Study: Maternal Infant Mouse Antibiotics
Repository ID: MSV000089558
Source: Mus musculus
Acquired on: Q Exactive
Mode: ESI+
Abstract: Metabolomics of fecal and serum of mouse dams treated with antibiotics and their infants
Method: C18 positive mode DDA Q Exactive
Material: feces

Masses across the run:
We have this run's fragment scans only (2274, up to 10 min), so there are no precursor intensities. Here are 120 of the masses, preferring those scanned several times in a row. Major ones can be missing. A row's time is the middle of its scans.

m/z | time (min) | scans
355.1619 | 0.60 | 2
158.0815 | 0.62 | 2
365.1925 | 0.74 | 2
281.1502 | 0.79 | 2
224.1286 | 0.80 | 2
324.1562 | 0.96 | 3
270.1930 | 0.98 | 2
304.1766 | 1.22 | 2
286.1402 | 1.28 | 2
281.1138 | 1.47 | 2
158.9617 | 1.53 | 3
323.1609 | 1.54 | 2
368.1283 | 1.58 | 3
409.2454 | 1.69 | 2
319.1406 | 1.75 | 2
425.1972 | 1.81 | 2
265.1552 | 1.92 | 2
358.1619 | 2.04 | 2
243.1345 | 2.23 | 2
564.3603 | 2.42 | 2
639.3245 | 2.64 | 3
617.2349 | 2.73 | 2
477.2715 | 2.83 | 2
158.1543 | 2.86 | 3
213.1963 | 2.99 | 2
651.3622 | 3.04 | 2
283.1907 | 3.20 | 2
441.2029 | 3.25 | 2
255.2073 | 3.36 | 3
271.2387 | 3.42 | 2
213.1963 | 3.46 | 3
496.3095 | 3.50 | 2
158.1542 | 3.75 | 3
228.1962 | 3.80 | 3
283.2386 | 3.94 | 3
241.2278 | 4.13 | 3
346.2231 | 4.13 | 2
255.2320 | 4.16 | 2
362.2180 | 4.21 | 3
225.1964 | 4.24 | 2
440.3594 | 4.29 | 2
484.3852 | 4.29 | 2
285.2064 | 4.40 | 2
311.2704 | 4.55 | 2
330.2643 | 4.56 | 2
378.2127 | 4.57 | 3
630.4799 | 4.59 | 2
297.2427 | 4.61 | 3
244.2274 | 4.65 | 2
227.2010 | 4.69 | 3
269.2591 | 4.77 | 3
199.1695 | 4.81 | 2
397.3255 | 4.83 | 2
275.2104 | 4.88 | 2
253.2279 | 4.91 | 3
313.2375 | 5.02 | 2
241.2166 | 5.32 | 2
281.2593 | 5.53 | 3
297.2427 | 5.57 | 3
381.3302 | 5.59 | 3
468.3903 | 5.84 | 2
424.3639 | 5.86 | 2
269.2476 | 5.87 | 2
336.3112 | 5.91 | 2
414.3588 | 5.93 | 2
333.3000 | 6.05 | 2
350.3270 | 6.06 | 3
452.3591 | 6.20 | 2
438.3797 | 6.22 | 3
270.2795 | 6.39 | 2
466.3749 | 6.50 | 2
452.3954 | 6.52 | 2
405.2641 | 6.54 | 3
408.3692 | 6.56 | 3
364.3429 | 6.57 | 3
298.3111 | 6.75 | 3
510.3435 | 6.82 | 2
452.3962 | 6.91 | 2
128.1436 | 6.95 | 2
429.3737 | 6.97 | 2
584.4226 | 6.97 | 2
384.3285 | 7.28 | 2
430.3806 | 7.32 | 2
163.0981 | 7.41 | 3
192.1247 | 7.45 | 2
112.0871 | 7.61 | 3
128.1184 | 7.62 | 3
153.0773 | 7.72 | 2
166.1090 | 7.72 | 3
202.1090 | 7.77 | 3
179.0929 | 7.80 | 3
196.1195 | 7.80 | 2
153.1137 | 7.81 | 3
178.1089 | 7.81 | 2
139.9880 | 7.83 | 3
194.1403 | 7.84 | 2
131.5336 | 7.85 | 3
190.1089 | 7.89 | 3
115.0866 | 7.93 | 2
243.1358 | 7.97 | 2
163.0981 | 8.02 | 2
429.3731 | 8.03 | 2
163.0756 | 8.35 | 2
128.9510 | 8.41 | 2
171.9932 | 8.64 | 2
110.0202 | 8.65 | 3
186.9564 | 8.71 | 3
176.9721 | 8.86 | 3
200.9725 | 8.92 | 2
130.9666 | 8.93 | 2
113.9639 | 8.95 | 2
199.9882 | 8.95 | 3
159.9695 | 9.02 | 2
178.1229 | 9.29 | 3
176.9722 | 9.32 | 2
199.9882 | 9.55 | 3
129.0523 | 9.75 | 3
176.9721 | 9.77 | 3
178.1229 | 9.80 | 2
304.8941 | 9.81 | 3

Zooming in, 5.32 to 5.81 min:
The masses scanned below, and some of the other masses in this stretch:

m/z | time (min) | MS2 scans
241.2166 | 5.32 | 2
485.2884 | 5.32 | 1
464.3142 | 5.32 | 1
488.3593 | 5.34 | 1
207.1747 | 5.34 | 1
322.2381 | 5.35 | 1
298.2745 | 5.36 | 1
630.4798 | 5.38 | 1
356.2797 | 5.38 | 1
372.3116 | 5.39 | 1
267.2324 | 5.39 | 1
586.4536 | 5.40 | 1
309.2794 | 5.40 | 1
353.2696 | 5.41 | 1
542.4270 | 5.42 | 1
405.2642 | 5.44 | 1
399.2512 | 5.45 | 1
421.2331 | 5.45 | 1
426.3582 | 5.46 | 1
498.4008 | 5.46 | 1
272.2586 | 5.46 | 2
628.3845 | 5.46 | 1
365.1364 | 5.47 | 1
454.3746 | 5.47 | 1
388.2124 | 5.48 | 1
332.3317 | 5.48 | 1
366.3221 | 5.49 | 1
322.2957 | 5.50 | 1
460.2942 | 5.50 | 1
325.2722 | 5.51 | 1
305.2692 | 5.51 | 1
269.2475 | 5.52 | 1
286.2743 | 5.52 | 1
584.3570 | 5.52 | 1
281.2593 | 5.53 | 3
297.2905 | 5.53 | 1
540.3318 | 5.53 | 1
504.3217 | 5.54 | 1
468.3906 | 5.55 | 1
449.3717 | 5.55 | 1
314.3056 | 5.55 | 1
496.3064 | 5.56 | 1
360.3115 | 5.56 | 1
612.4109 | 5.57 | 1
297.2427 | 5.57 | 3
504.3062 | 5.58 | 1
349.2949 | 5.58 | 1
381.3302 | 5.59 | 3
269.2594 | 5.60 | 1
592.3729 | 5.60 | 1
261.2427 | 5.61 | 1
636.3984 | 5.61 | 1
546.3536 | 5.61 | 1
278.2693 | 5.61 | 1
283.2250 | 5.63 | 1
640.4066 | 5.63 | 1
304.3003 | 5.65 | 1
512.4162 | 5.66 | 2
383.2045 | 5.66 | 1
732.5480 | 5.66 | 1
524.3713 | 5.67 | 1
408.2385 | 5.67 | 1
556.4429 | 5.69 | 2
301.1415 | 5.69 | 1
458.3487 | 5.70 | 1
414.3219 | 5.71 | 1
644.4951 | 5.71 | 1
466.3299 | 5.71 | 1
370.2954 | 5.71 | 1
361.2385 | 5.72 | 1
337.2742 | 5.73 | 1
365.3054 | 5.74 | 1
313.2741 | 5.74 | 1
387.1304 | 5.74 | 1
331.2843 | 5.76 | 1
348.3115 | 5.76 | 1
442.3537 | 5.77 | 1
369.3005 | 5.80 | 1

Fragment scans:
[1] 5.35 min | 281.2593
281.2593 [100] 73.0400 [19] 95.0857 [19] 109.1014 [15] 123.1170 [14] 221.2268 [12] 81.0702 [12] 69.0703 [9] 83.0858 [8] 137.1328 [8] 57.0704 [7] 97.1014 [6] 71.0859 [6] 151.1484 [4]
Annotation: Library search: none. Ranked ion formulas (unconfirmed): C17H33N2O+, score 0.64. If C17H33N2O+: fragment formulas: 221.2268 C16H29+, 151.1484 C11H19+, 137.1328 C10H17+, 123.1170 C9H15+, 109.1014 C8H13+, 97.1014 C7H13+, 95.0857 C7H11+, 83.0858 C6H11+, 81.0702 C6H9+, 73.0400 C2H5N2O+, 71.0859 C5H11+, 69.0703 C5H9+, 57.0704 C4H9+.

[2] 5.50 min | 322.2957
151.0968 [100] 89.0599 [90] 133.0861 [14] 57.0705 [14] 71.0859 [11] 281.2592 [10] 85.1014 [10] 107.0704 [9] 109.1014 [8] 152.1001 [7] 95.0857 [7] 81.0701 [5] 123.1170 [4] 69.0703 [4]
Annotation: Likely 2-[2-(2-undecoxyethoxy)ethoxy]ethanol, CCCCCCCCCCCOCCOCCOCCO or a close isomer (C17H36O4, [M+NH4]+). Likely class: Organooxygen compounds.
Assigned peaks: 151.0968 = C6H15O4+ | 123.1170 = C9H15+ | 109.1014 = C8H13+ | 107.0704 = C4H11O3+ | 95.0857 = C7H11+ | 85.1014 = C6H13+ | 81.0701 = C6H9+ | 71.0859 = C5H11+ | 69.0703 = C5H9+ | 57.0705 = C4H9+

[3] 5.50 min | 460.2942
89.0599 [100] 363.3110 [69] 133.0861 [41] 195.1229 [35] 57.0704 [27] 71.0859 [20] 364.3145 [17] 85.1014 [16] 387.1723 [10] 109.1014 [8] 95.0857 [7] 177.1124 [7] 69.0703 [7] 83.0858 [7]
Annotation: [M+NH4]+ of C20H42O8S; a weak lead is CCCCCCCCCCCCOCCOCCOCCOCCOS(=O)(=O)O or something close to it. Likely class: Organic sulfuric acids and derivatives.
Assigned peaks: 363.3110 = C20H43O5+ (loss of H3NO3S) | 195.1229 = C8H19O5+ | 177.1124 = C8H17O4+ | 133.0861 = C6H13O3+ | 109.1014 = C8H13+ | 95.0857 = C7H11+ | 89.0599 = C4H9O2+ | 85.1014 = C6H13+ | 83.0858 = C6H11+ | 71.0859 = C5H11+ | 69.0703 = C5H9+ | 57.0704 = C4H9+

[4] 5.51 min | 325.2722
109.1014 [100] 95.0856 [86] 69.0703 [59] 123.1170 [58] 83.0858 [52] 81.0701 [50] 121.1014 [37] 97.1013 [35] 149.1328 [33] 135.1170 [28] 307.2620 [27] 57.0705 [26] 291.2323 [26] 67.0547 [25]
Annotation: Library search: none. Formula: undetermined. Neutral losses: H2O to 307.2620. Small ions: 149.1328 C11H17+, 135.1170 C10H15+, 123.1170 C9H15+, 121.1014 C9H13+, 109.1014 C8H13+, 97.1013 C7H13+, 95.0856 C7H11+, 83.0858 C6H11+, 81.0701 C6H9+, 69.0703 C5H9+, 67.0547 C5H7+, 57.0705 C4H9+.

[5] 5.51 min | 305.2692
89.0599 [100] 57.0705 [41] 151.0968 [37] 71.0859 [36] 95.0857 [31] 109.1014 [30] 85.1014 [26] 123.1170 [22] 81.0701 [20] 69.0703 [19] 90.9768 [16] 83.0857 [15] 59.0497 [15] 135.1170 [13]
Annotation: Appears at about the same time as scan 2, and together they fit one molecule, C17H36O4, as [M+NH4]+ there and [M+H]+ here. [M+H]+ of C17H36O4; a weak lead is 2-[2-(2-undecoxyethoxy)ethoxy]ethanol, CCCCCCCCCCCOCCOCCOCCO or something close to it. Likely class: Organooxygen compounds.
Assigned peaks: 151.0968 = C6H15O4+ | 135.1170 = C10H15+ | 123.1170 = C9H15+ | 109.1014 = C8H13+ | 95.0857 = C7H11+ | 85.1014 = C6H13+ | 83.0857 = C6H11+ | 81.0701 = C6H9+ | 71.0859 = C5H11+ | 69.0703 = C5H9+ | 59.0497 = C3H7O+ | 57.0705 = C4H9+

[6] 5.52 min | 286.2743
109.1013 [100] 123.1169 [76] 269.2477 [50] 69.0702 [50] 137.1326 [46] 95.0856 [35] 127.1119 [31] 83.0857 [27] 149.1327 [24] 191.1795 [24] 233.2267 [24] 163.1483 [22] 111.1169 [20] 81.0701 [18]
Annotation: Likely formula C17H32O2 ([M+NH4]+, ion C17H36NO2+).
Assigned peaks: 269.2477 = C17H33O2+ (loss of NH3) | 233.2267 = C17H29+ (loss of 2 H2O + NH3) | 191.1795 = C14H23+ | 149.1327 = C11H17+ | 137.1326 = C10H17+ | 127.1119 = C8H15O+ | 123.1169 = C9H15+ | 111.1169 = C8H15+ | 109.1013 = C8H13+ | 95.0856 = C7H11+ | 83.0857 = C6H11+ | 81.0701 = C6H9+ | 69.0702 = C5H9+

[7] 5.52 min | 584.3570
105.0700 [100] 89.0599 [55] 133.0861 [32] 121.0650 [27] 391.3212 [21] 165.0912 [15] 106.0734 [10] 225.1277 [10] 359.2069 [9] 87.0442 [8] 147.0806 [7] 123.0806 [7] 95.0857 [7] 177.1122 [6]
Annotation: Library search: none. Formula: undetermined. Small ions: 133.0861 C6H13O3+, 123.0806 C8H11O+, 121.0650 C8H9O+, 105.0700 C8H9+, 95.0857 C7H11+, 89.0599 C4H9O2+, 87.0442 C4H7O2+. Commonly read as 133.0861 (polyethylene glycol unit), 89.0599 (polyethylene glycol unit), though other structures fit.

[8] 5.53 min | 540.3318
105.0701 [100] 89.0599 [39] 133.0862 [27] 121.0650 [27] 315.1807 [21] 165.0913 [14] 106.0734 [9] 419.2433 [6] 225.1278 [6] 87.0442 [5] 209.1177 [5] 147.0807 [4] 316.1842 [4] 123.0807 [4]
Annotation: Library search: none. Formula: undetermined. Small ions: 165.0913 C10H13O2+, 133.0862 C6H13O3+, 121.0650 C8H9O+, 105.0701 C8H9+, 89.0599 C4H9O2+. Commonly read as 133.0862 (polyethylene glycol unit), 89.0599 (polyethylene glycol unit), though other structures fit.

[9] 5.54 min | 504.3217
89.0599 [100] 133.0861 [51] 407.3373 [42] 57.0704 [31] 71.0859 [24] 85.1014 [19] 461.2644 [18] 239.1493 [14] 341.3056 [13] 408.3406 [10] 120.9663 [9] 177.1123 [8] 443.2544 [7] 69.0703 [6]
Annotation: [M+NH4]+ of C22H46O9S; a weak lead is C12-alkyl-5-ethoxy-sulfate, CCCCCCCCCCCCOCCOCCOCCOCCOCCOS(=O)(=O)O or something close to it. Likely class: Organic sulfuric acids and derivatives.
Assigned peaks: 407.3373 = C22H47O6+ (loss of H3NO3S) | 341.3056 = C21H41O3+ | 239.1493 = C10H23O6+ | 177.1123 = C8H17O4+ | 133.0861 = C6H13O3+ | 89.0599 = C4H9O2+ | 85.1014 = C6H13+ | 71.0859 = C5H11+ | 69.0703 = C5H9+ | 57.0704 = C4H9+

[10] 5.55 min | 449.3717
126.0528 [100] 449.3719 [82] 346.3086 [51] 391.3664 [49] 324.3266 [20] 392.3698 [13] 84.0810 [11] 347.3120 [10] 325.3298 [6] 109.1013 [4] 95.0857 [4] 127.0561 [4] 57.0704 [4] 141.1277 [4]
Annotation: [M+Na]+ of C25H50N2O3; a weak lead is carboxymethyl-dimethyl-[3-(octadecanoylamino)propyl]azanium, CCCCCCCCCCCCCCCCCC(=O)NCCC[N+](C)(C)CC(=O)[O-] or something close to it.
Assigned peaks: 449.3719 = C25H50N2NaO3+ (precursor) | 391.3664 = C23H48N2NaO+ (loss of C2H2O2) | 346.3086 = C21H41NNaO+ | 324.3266 = C21H42NO+ | 126.0528 = C4H9NNaO2+ | 109.1013 = C8H13+ | 84.0810 = C5H10N+

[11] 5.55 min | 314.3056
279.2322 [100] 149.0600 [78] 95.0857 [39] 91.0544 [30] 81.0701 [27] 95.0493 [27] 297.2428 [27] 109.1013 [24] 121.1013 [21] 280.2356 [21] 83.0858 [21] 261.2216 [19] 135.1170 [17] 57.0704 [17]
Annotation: Best ion formula, uncertain: C19H40NO2+. This scan alone may not settle the call.

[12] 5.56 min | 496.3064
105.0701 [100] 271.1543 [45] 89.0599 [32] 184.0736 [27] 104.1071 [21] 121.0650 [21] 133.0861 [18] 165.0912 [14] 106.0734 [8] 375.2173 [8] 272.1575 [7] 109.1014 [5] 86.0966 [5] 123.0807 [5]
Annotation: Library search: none. Formula: undetermined. Small ions: 133.0861 C6H13O3+, 121.0650 C8H9O+, 109.1014 C8H13+, 105.0701 C8H9+, 104.1071 C5H14NO+, 89.0599 C4H9O2+. Commonly read as 133.0861 (polyethylene glycol unit), 104.1071 (choline), 89.0599 (polyethylene glycol unit), though other structures fit.

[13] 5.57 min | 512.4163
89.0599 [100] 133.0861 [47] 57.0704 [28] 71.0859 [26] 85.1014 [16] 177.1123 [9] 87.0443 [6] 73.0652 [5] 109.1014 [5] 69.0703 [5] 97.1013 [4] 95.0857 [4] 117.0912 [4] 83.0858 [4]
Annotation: [M+NH4]+ of C26H54O8; a weak lead is Dodecylheptaglycol, CCCCCCCCCCCCOCCOCCOCCOCCOCCOCCOCCO or something close to it. Likely class: Organooxygen compounds.
Assigned peaks: 177.1123 = C8H17O4+ | 133.0861 = C6H13O3+ | 117.0912 = C6H13O2+ | 109.1014 = C8H13+ | 97.1013 = C7H13+ | 95.0857 = C7H11+ | 89.0599 = C4H9O2+ | 87.0443 = C4H7O2+ | 85.1014 = C6H13+ | 83.0858 = C6H11+ | 73.0652 = C4H9O+ | 71.0859 = C5H11+ | 69.0703 = C5H9+ | 57.0704 = C4H9+

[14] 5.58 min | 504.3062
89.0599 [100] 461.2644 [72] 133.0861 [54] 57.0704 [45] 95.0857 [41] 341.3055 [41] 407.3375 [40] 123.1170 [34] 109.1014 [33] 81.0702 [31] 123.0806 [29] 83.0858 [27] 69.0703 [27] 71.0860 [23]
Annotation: Tentatively the lipid LPE 18:0 (C23H48NO7P, [M+Na]+).
Assigned peaks: 461.2644 = C21H43NaO7P+ (loss of C2H5N) | 341.3055 = C21H41O3+ | 133.0861 = C6H13O3+ | 123.1170 = C9H15+ | 123.0806 = C8H11O+ | 109.1014 = C8H13+ | 95.0857 = C7H11+ | 89.0599 = C4H9O2+ | 83.0858 = C6H11+ | 81.0702 = C6H9+ | 71.0860 = C5H11+ | 69.0703 = C5H9+ | 57.0704 = C4H9+

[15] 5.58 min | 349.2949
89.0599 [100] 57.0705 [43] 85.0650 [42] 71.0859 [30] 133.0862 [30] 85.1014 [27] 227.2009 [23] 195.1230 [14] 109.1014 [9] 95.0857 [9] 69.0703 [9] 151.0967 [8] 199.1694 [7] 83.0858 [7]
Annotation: [M+H]+ of C19H40O5; a weak lead is 2-[2-[2-(2-undecoxyethoxy)ethoxy]ethoxy]ethanol, CCCCCCCCCCCOCCOCCOCCOCCO or something close to it. Likely class: Organooxygen compounds.
Assigned peaks: 195.1230 = C8H19O5+ | 151.0967 = C6H15O4+ | 109.1014 = C8H13+ | 95.0857 = C7H11+ | 85.1014 = C6H13+ | 85.0650 = C5H9O+ | 83.0858 = C6H11+ | 71.0859 = C5H11+ | 69.0703 = C5H9+ | 57.0705 = C4H9+
Structure candidates for C19H40O5 [M+H]+, most likely first: 2-[2-[2-(2-undecoxyethoxy)ethoxy]ethoxy]ethanol, CCCCCCCCCCCOCCOCCOCCOCCO, p=43% | something else, p=57%

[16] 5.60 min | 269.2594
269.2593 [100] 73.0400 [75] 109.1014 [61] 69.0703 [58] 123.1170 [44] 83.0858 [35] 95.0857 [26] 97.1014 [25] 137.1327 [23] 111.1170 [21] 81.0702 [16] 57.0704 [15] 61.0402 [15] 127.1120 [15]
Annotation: Best ion formula, uncertain: C16H33N2O+.
Assigned peaks: 269.2593 = C16H33N2O+ (precursor) | 137.1327 = C10H17+ | 127.1120 = C8H15O+ | 123.1170 = C9H15+ | 111.1170 = C8H15+ | 109.1014 = C8H13+ | 97.1014 = C7H13+ | 95.0857 = C7H11+ | 83.0858 = C6H11+ | 81.0702 = C6H9+ | 73.0400 = C2H5N2O+ | 69.0703 = C5H9+ | 57.0704 = C4H9+

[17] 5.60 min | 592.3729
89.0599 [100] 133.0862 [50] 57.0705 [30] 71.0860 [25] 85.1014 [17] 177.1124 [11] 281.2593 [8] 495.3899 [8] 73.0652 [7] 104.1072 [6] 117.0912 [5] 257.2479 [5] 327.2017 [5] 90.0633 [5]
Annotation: [M+NH4]+ of C26H54O11S; a weak lead is CCCCCCCCCCCCOCCOCCOCCOCCOCCOCCOCCOS(=O)(=O)O or something close to it.
Assigned peaks: 495.3899 = C26H55O8+ (loss of H3NO3S) | 327.2017 = C14H31O8+ | 257.2479 = C16H33O2+ | 177.1124 = C8H17O4+ | 133.0862 = C6H13O3+ | 117.0912 = C6H13O2+ | 89.0599 = C4H9O2+ | 85.1014 = C6H13+ | 73.0652 = C4H9O+ | 71.0860 = C5H11+ | 57.0705 = C4H9+

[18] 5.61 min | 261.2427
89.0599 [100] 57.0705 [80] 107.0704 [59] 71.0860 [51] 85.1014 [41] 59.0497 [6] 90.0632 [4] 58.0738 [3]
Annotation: Likely 2-(2-undecoxyethoxy)ethanol, CCCCCCCCCCCOCCOCCO or a close isomer (C15H32O3, [M+H]+). Likely class: Organooxygen compounds.
Assigned peaks: 107.0704 = C4H11O3+ | 85.1014 = C6H13+ | 71.0860 = C5H11+ | 59.0497 = C3H7O+ | 57.0705 = C4H9+

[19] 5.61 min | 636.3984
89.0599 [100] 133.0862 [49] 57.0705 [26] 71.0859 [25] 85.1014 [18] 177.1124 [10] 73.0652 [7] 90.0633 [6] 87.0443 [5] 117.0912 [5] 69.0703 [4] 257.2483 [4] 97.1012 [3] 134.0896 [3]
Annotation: Likely formula C28H58O12S ([M+NH4]+, ion C28H62NO12S+). Likely class: Organic sulfuric acids and derivatives.
Assigned peaks: 257.2483 = C16H33O2+ | 177.1124 = C8H17O4+ | 133.0862 = C6H13O3+ | 117.0912 = C6H13O2+ | 89.0599 = C4H9O2+ | 87.0443 = C4H7O2+ | 85.1014 = C6H13+ | 73.0652 = C4H9O+ | 71.0859 = C5H11+ | 69.0703 = C5H9+ | 57.0705 = C4H9+
Structure candidates for C28H58O12S [M+NH4]+, most likely first: CCCCCCCCCCCCOCCOCCOCCOCCOCCOCCOCCOCCOS(=O)(=O)O, p=50% | something else, p=50%

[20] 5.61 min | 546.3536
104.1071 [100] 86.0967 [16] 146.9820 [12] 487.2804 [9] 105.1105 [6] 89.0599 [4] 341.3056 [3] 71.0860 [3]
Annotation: [M+Na]+ of LPC 18:0, C26H54NO7P; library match, given at the level the spectrum supports.
Assigned peaks: 487.2804 = C23H45NaO7P+ (loss of C3H9N) | 341.3056 = C21H41O3+ | 146.9820 = C2H5NaO4P+ | 104.1071 = C5H14NO+ | 86.0967 = C5H12N+ | 71.0860 = C5H11+

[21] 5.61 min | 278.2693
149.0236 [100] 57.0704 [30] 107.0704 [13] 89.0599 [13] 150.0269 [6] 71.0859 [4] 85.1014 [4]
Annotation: Elutes with scan 18, and together they fit one molecule, C15H32O3, as [M+H]+ there and [M+NH4]+ here. That would make the ion C15H36NO3+.

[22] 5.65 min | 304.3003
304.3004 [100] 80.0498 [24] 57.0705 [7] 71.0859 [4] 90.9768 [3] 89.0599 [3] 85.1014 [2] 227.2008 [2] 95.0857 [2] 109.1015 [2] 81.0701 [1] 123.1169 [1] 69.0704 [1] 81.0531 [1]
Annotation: Likely Cetylpyridinium, CCCCCCCCCCCCCCCC[n+]1ccccc1 or a close isomer (C21H38N, [M]+). Likely class: Pyridines and derivatives.
Assigned peaks: 304.3004 = C21H38N+ (precursor) | 123.1169 = C9H15+ | 109.1015 = C8H13+ | 95.0857 = C7H11+ | 85.1014 = C6H13+ | 81.0701 = C6H9+ | 80.0498 = C5H6N+ | 71.0859 = C5H11+ | 69.0704 = C5H9+ | 57.0705 = C4H9+

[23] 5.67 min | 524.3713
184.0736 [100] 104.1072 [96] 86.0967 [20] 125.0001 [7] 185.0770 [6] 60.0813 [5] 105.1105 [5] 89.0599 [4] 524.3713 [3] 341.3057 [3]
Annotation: Comes out with scan 20, and the two masses fit one molecule, C26H54NO7P, as [M+Na]+ there and [M+H]+ here. Level 3: LPC 18:0 | C26H54NO7P | [M+H]+.
Assigned peaks: 524.3713 = C26H55NO7P+ (precursor) | 184.0736 = C5H15NO4P+ | 125.0001 = C2H6O4P+ | 104.1072 = C5H14NO+ | 86.0967 = C5H12N+ | 60.0813 = C3H10N+

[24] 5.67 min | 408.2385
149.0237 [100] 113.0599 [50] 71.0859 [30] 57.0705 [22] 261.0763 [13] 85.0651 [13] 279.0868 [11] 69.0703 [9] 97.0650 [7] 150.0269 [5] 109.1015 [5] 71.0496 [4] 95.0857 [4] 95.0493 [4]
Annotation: Best ion formula, uncertain: C22H34NO6+.
Assigned peaks: 279.0868 = C14H15O6+ | 149.0237 = C8H5O3+ | 113.0599 = C6H9O2+ | 109.1015 = C8H13+ | 97.0650 = C6H9O+ | 95.0857 = C7H11+ | 85.0651 = C5H9O+ | 71.0859 = C5H11+ | 71.0496 = C4H7O+ | 69.0703 = C5H9+ | 57.0705 = C4H9+

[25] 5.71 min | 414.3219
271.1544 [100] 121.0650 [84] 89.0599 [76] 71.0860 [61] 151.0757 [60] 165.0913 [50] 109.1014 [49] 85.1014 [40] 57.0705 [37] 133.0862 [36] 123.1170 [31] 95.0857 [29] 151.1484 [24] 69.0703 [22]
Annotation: The ion is C23H44NO5+.
Assigned peaks: 271.1544 = C14H23O5+ | 165.0913 = C10H13O2+ | 151.1484 = C11H19+ | 151.0757 = C9H11O2+ | 123.1170 = C9H15+ | 121.0650 = C8H9O+ | 109.1014 = C8H13+ | 95.0857 = C7H11+ | 85.1014 = C6H13+ | 71.0860 = C5H11+ | 69.0703 = C5H9+ | 57.0705 = C4H9+

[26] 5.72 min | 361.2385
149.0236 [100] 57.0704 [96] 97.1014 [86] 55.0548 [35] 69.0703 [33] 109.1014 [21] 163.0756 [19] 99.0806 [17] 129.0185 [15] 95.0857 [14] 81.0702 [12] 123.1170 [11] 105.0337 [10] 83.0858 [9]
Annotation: Likely formula C22H32O4 ([M+H]+, ion C22H33O4+).
Assigned peaks: 163.0756 = C10H11O2+ | 149.0236 = C8H5O3+ | 129.0185 = C5H5O4+ | 123.1170 = C9H15+ | 109.1014 = C8H13+ | 105.0337 = C7H5O+ | 99.0806 = C6H11O+ | 97.1014 = C7H13+ | 95.0857 = C7H11+ | 83.0858 = C6H11+ | 81.0702 = C6H9+ | 69.0703 = C5H9+ | 57.0704 = C4H9+ | 55.0548 = C4H7+

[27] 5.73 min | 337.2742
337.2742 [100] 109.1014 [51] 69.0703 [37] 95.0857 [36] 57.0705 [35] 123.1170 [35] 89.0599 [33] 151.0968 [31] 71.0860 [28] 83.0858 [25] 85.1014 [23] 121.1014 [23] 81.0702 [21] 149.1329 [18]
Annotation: Likely formula C21H36O3 ([M+H]+, ion C21H37O3+).
Assigned peaks: 337.2742 = C21H37O3+ (precursor) | 149.1329 = C11H17+ | 123.1170 = C9H15+ | 121.1014 = C9H13+ | 109.1014 = C8H13+ | 95.0857 = C7H11+ | 85.1014 = C6H13+ | 83.0858 = C6H11+ | 81.0702 = C6H9+ | 71.0860 = C5H11+ | 69.0703 = C5H9+ | 57.0705 = C4H9+

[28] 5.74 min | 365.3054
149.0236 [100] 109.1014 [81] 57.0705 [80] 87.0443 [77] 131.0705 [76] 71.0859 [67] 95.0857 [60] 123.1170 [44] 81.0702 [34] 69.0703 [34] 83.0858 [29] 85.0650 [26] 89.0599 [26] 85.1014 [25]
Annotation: The ion is C23H41O3+.
Assigned peaks: 131.0705 = C6H11O3+ | 123.1170 = C9H15+ | 109.1014 = C8H13+ | 95.0857 = C7H11+ | 87.0443 = C4H7O2+ | 85.1014 = C6H13+ | 85.0650 = C5H9O+ | 83.0858 = C6H11+ | 81.0702 = C6H9+ | 71.0859 = C5H11+ | 69.0703 = C5H9+ | 57.0705 = C4H9+

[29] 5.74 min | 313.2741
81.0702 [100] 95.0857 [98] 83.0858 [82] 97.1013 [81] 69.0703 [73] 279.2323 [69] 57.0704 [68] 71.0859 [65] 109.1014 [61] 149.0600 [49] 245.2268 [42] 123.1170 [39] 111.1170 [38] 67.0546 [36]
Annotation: The ion is C19H37O3+. Likely class: Fatty Acyls.
Assigned peaks: 279.2323 = C18H31O2+ | 245.2268 = C18H29+ | 123.1170 = C9H15+ | 111.1170 = C8H15+ | 109.1014 = C8H13+ | 97.1013 = C7H13+ | 95.0857 = C7H11+ | 83.0858 = C6H11+ | 81.0702 = C6H9+ | 71.0859 = C5H11+ | 69.0703 = C5H9+ | 67.0546 = C5H7+ | 57.0704 = C4H9+

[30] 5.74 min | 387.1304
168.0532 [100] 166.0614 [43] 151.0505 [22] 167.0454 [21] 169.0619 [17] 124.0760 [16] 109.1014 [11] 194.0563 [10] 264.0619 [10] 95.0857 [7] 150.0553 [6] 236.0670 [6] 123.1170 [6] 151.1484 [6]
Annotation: [M+H]+ of C18H18N4O6; a weak lead is COc1ccc(N=NC(C(C)=O)C(=O)Nc2ccccc2OC)c([N+](=O)[O-])c1 or something close to it.
Assigned peaks: 264.0619 = C11H10N3O5+ | 236.0670 = C10H10N3O4+ | 194.0563 = C8H8N3O3+ | 169.0619 = C7H9N2O3+ | 168.0532 = C7H8N2O3+• | 167.0454 = C7H7N2O3+ | 166.0614 = C7H8N3O2+ | 151.0505 = C7H7N2O2+ | 150.0553 = C8H8NO2+ | 124.0760 = C7H10NO+ | 109.1014 = C8H13+ | 95.0857 = C7H11+
Structure candidates for C18H18N4O6 [M+H]+, most likely first: COc1ccc(N=NC(C(C)=O)C(=O)Nc2ccccc2OC)c([N+](=O)[O-])c1, p=33% | COc1cc([N+](=O)[O-])ccc1N=NC(C(C)=O)C(=O)Nc1ccccc1OC, p=23% | something else, p=44%

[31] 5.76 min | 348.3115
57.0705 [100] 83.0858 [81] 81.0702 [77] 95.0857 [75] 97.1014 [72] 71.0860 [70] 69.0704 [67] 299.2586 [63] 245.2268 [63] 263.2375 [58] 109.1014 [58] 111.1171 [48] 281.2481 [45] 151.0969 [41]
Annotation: Likely formula C19H38O4 ([M+NH4]+, ion C19H42NO4+). Likely class: Fatty Acyls.
Assigned peaks: 299.2586 = C18H35O3+ | 281.2481 = C18H33O2+ | 263.2375 = C18H31O+ | 245.2268 = C18H29+ | 151.0969 = C6H15O4+ | 111.1171 = C8H15+ | 109.1014 = C8H13+ | 97.1014 = C7H13+ | 95.0857 = C7H11+ | 83.0858 = C6H11+ | 81.0702 = C6H9+ | 71.0860 = C5H11+ | 69.0704 = C5H9+ | 57.0705 = C4H9+
Structure candidates for C19H38O4 [M+NH4]+, most likely first: 10-hydroxy-9-methoxyoctadecanoic acid, CCCCCCCCC(O)C(CCCCCCCC(=O)O)OC, p=5% | 9-hydroxy-10-methoxyoctadecanoic acid, CCCCCCCCC(OC)C(O)CCCCCCCC(=O)O, p=5% | something else, p=90%

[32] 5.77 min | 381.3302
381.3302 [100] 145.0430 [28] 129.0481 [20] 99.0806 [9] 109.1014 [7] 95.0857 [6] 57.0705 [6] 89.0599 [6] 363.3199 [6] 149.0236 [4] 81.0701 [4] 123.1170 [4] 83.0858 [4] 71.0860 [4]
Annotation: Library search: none. Formula: undetermined. Neutral losses: H2O to 363.3199. Small ions: 123.1170 C9H15+, 109.1014 C8H13+, 99.0806 C6H11O+, 95.0857 C7H11+, 89.0599 C4H9O2+, 83.0858 C6H11+, 81.0701 C6H9+, 71.0860 C5H11+, 57.0705 C4H9+. Commonly read as 89.0599 (polyethylene glycol unit), though other structures fit.

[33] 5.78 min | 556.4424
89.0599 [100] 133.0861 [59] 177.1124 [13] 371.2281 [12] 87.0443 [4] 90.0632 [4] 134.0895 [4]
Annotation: Likely Octaethylene glycol monododecyl ether, CCCCCCCCCCCCOCCOCCOCCOCCOCCOCCOCCOCCO or a close isomer (C28H58O9, [M+NH4]+). Likely class: Organooxygen compounds.
Assigned peaks: 371.2281 = C16H35O9+ | 177.1124 = C8H17O4+ | 133.0861 = C6H13O3+ | 89.0599 = C4H9O2+ | 87.0443 = C4H7O2+

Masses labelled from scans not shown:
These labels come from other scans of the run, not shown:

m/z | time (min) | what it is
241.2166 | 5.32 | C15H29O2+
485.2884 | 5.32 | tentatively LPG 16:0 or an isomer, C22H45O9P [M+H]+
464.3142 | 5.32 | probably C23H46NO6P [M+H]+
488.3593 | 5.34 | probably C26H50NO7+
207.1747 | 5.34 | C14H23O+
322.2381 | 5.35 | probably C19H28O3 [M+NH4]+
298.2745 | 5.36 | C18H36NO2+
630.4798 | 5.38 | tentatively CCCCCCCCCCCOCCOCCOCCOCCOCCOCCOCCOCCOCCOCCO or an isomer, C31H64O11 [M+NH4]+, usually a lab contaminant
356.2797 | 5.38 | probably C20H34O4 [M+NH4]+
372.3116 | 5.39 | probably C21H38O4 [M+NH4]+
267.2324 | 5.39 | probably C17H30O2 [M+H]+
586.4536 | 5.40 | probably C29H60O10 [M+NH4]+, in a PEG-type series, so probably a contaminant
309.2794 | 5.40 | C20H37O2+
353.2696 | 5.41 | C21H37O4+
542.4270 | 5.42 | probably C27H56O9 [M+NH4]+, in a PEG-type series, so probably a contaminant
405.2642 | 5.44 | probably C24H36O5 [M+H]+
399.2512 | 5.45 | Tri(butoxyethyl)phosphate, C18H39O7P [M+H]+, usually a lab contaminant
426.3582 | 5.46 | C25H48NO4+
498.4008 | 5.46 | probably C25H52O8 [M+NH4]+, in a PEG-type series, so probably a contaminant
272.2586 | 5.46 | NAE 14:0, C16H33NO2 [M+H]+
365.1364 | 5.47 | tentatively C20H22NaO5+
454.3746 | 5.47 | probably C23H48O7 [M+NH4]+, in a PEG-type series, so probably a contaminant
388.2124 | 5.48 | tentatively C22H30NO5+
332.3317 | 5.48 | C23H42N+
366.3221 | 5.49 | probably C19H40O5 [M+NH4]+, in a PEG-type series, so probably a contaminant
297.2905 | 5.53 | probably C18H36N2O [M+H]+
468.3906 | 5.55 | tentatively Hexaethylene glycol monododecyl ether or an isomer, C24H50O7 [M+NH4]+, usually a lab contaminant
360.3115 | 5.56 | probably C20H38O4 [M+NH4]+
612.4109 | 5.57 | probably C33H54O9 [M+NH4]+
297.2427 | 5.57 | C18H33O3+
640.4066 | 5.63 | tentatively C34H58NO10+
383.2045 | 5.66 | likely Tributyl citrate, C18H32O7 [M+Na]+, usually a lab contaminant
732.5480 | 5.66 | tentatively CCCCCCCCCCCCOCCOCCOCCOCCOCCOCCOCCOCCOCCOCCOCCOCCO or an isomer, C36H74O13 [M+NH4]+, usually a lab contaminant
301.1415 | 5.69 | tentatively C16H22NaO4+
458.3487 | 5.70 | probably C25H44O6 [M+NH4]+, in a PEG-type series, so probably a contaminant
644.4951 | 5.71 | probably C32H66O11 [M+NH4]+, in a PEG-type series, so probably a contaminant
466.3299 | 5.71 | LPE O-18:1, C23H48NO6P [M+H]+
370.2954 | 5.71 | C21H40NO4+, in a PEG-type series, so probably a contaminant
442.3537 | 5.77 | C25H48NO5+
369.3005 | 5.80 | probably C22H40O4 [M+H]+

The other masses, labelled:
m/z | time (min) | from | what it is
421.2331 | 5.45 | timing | probably [M+Na]+ of the molecule that gives 399.2512 (Tri(butoxyethyl)phosphate), usually a lab contaminant
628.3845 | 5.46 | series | likely a PEG-type polymer or detergent, in a series 44.026 Da apart in neutral mass
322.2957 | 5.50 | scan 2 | likely 2-[2-(2-undecoxyethoxy)ethoxy]ethanol or an isomer, C17H36O4 [M+NH4]+, usually a lab contaminant
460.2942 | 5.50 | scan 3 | tentatively CCCCCCCCCCCCOCCOCCOCCOCCOS(=O)(=O)O or an isomer, C20H42O8S [M+NH4]+, usually a lab contaminant
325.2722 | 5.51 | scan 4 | not assigned
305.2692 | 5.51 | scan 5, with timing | probably [M+H]+ of the molecule that gives 322.2957 (likely 2-[2-(2-undecoxyethoxy)ethoxy]ethanol or an isomer), usually a lab contaminant
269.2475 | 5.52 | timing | probably [M+H]+ of the molecule that gives 286.2743 (C17H32O2)
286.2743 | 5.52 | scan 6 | probably C17H32O2 [M+NH4]+
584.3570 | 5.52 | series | likely a PEG-type polymer or detergent, in a series 44.026 Da apart in neutral mass
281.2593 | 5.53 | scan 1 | not assigned
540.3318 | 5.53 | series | likely a PEG-type polymer or detergent, in a series 44.026 Da apart in neutral mass
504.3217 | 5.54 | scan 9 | tentatively C12-alkyl-5-ethoxy-sulfate or an isomer, C22H46O9S [M+NH4]+, usually a lab contaminant
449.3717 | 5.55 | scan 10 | tentatively carboxymethyl-dimethyl-[3-(octadecanoylamino)propyl]azanium or an isomer, C25H50N2O3 [M+Na]+, usually a lab contaminant
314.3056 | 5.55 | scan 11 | tentatively C19H40NO2+
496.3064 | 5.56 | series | likely a PEG-type polymer or detergent, in a series 44.026 Da apart in neutral mass
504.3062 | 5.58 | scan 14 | tentatively LPE 18:0, C23H48NO7P [M+Na]+
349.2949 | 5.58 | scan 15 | tentatively 2-[2-[2-(2-undecoxyethoxy)ethoxy]ethoxy]ethanol or an isomer, C19H40O5 [M+H]+, usually a lab contaminant
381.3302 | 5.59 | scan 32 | not assigned
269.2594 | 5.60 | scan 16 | tentatively C16H33N2O+
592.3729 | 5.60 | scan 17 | tentatively CCCCCCCCCCCCOCCOCCOCCOCCOCCOCCOCCOS(=O)(=O)O or an isomer, C26H54O11S [M+NH4]+, usually a lab contaminant
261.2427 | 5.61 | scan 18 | likely 2-(2-undecoxyethoxy)ethanol or an isomer, C15H32O3 [M+H]+, usually a lab contaminant
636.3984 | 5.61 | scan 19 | probably C28H58O12S [M+NH4]+
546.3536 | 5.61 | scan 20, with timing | probably [M+Na]+ of the molecule that gives 524.3713 (LPC 18:0)
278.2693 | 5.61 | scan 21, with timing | probably [M+NH4]+ of the molecule that gives 261.2427 (likely 2-(2-undecoxyethoxy)ethanol or an isomer), usually a lab contaminant
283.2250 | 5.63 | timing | probably [M+Na]+ of the molecule that gives 261.2427 (likely 2-(2-undecoxyethoxy)ethanol or an isomer), usually a lab contaminant
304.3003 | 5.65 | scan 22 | likely Cetylpyridinium or an isomer, C21H38N [M]+, usually a lab contaminant
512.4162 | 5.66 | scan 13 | tentatively Dodecylheptaglycol or an isomer, C26H54O8 [M+NH4]+, usually a lab contaminant
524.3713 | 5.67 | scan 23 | LPC 18:0, C26H54NO7P [M+H]+
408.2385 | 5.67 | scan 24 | tentatively C22H34NO6+
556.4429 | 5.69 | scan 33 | likely Octaethylene glycol monododecyl ether or an isomer, C28H58O9 [M+NH4]+, usually a lab contaminant
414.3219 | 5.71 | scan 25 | C23H44NO5+, in a PEG-type series, so probably a contaminant
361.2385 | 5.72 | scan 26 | probably C22H32O4 [M+H]+
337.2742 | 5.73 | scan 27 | probably C21H36O3 [M+H]+
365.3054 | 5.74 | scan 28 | C23H41O3+
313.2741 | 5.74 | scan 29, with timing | probably [M+H-H2O]+ of the molecule that gives 348.3115 (C19H38O4)
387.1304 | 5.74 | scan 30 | tentatively COc1ccc(N=NC(C(C)=O)C(=O)Nc2ccccc2OC)c([N+](=O)[O-])c1 or an isomer, C18H18N4O6 [M+H]+, usually a lab contaminant
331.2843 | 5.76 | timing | probably [M+H]+ of the molecule that gives 348.3115 (C19H38O4)
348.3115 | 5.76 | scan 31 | probably C19H38O4 [M+NH4]+

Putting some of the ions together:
- At 5.45 min, 2 masses probably come from one molecule, Tri(butoxyethyl)phosphate (C18H39O7P), usually a lab contaminant: 399.2512 [M+H]+ and 421.2331 [M+Na]+.
- At 5.50 min, 2 masses probably come from one molecule, likely 2-[2-(2-undecoxyethoxy)ethoxy]ethanol or an isomer (C17H36O4), usually a lab contaminant: 322.2957 [M+NH4]+ and 305.2692 [M+H]+.
- At 5.52 min, 2 masses probably come from one molecule, C17H32O2: 286.2743 [M+NH4]+ and 269.2475 [M+H]+.
- At 5.61 min, 3 masses probably come from one molecule, likely 2-(2-undecoxyethoxy)ethanol or an isomer (C15H32O3), usually a lab contaminant: 261.2427 [M+H]+, 283.2250 [M+Na]+ and 278.2693 [M+NH4]+.
- At 5.67 min, 2 masses probably come from one molecule, LPC 18:0 (C26H54NO7P): 524.3713 [M+H]+ and 546.3536 [M+Na]+.
- At 5.76 min, 3 masses probably come from one molecule, C19H38O4: 348.3115 [M+NH4]+, 331.2843 [M+H]+ and 313.2741 [M+H-H2O]+.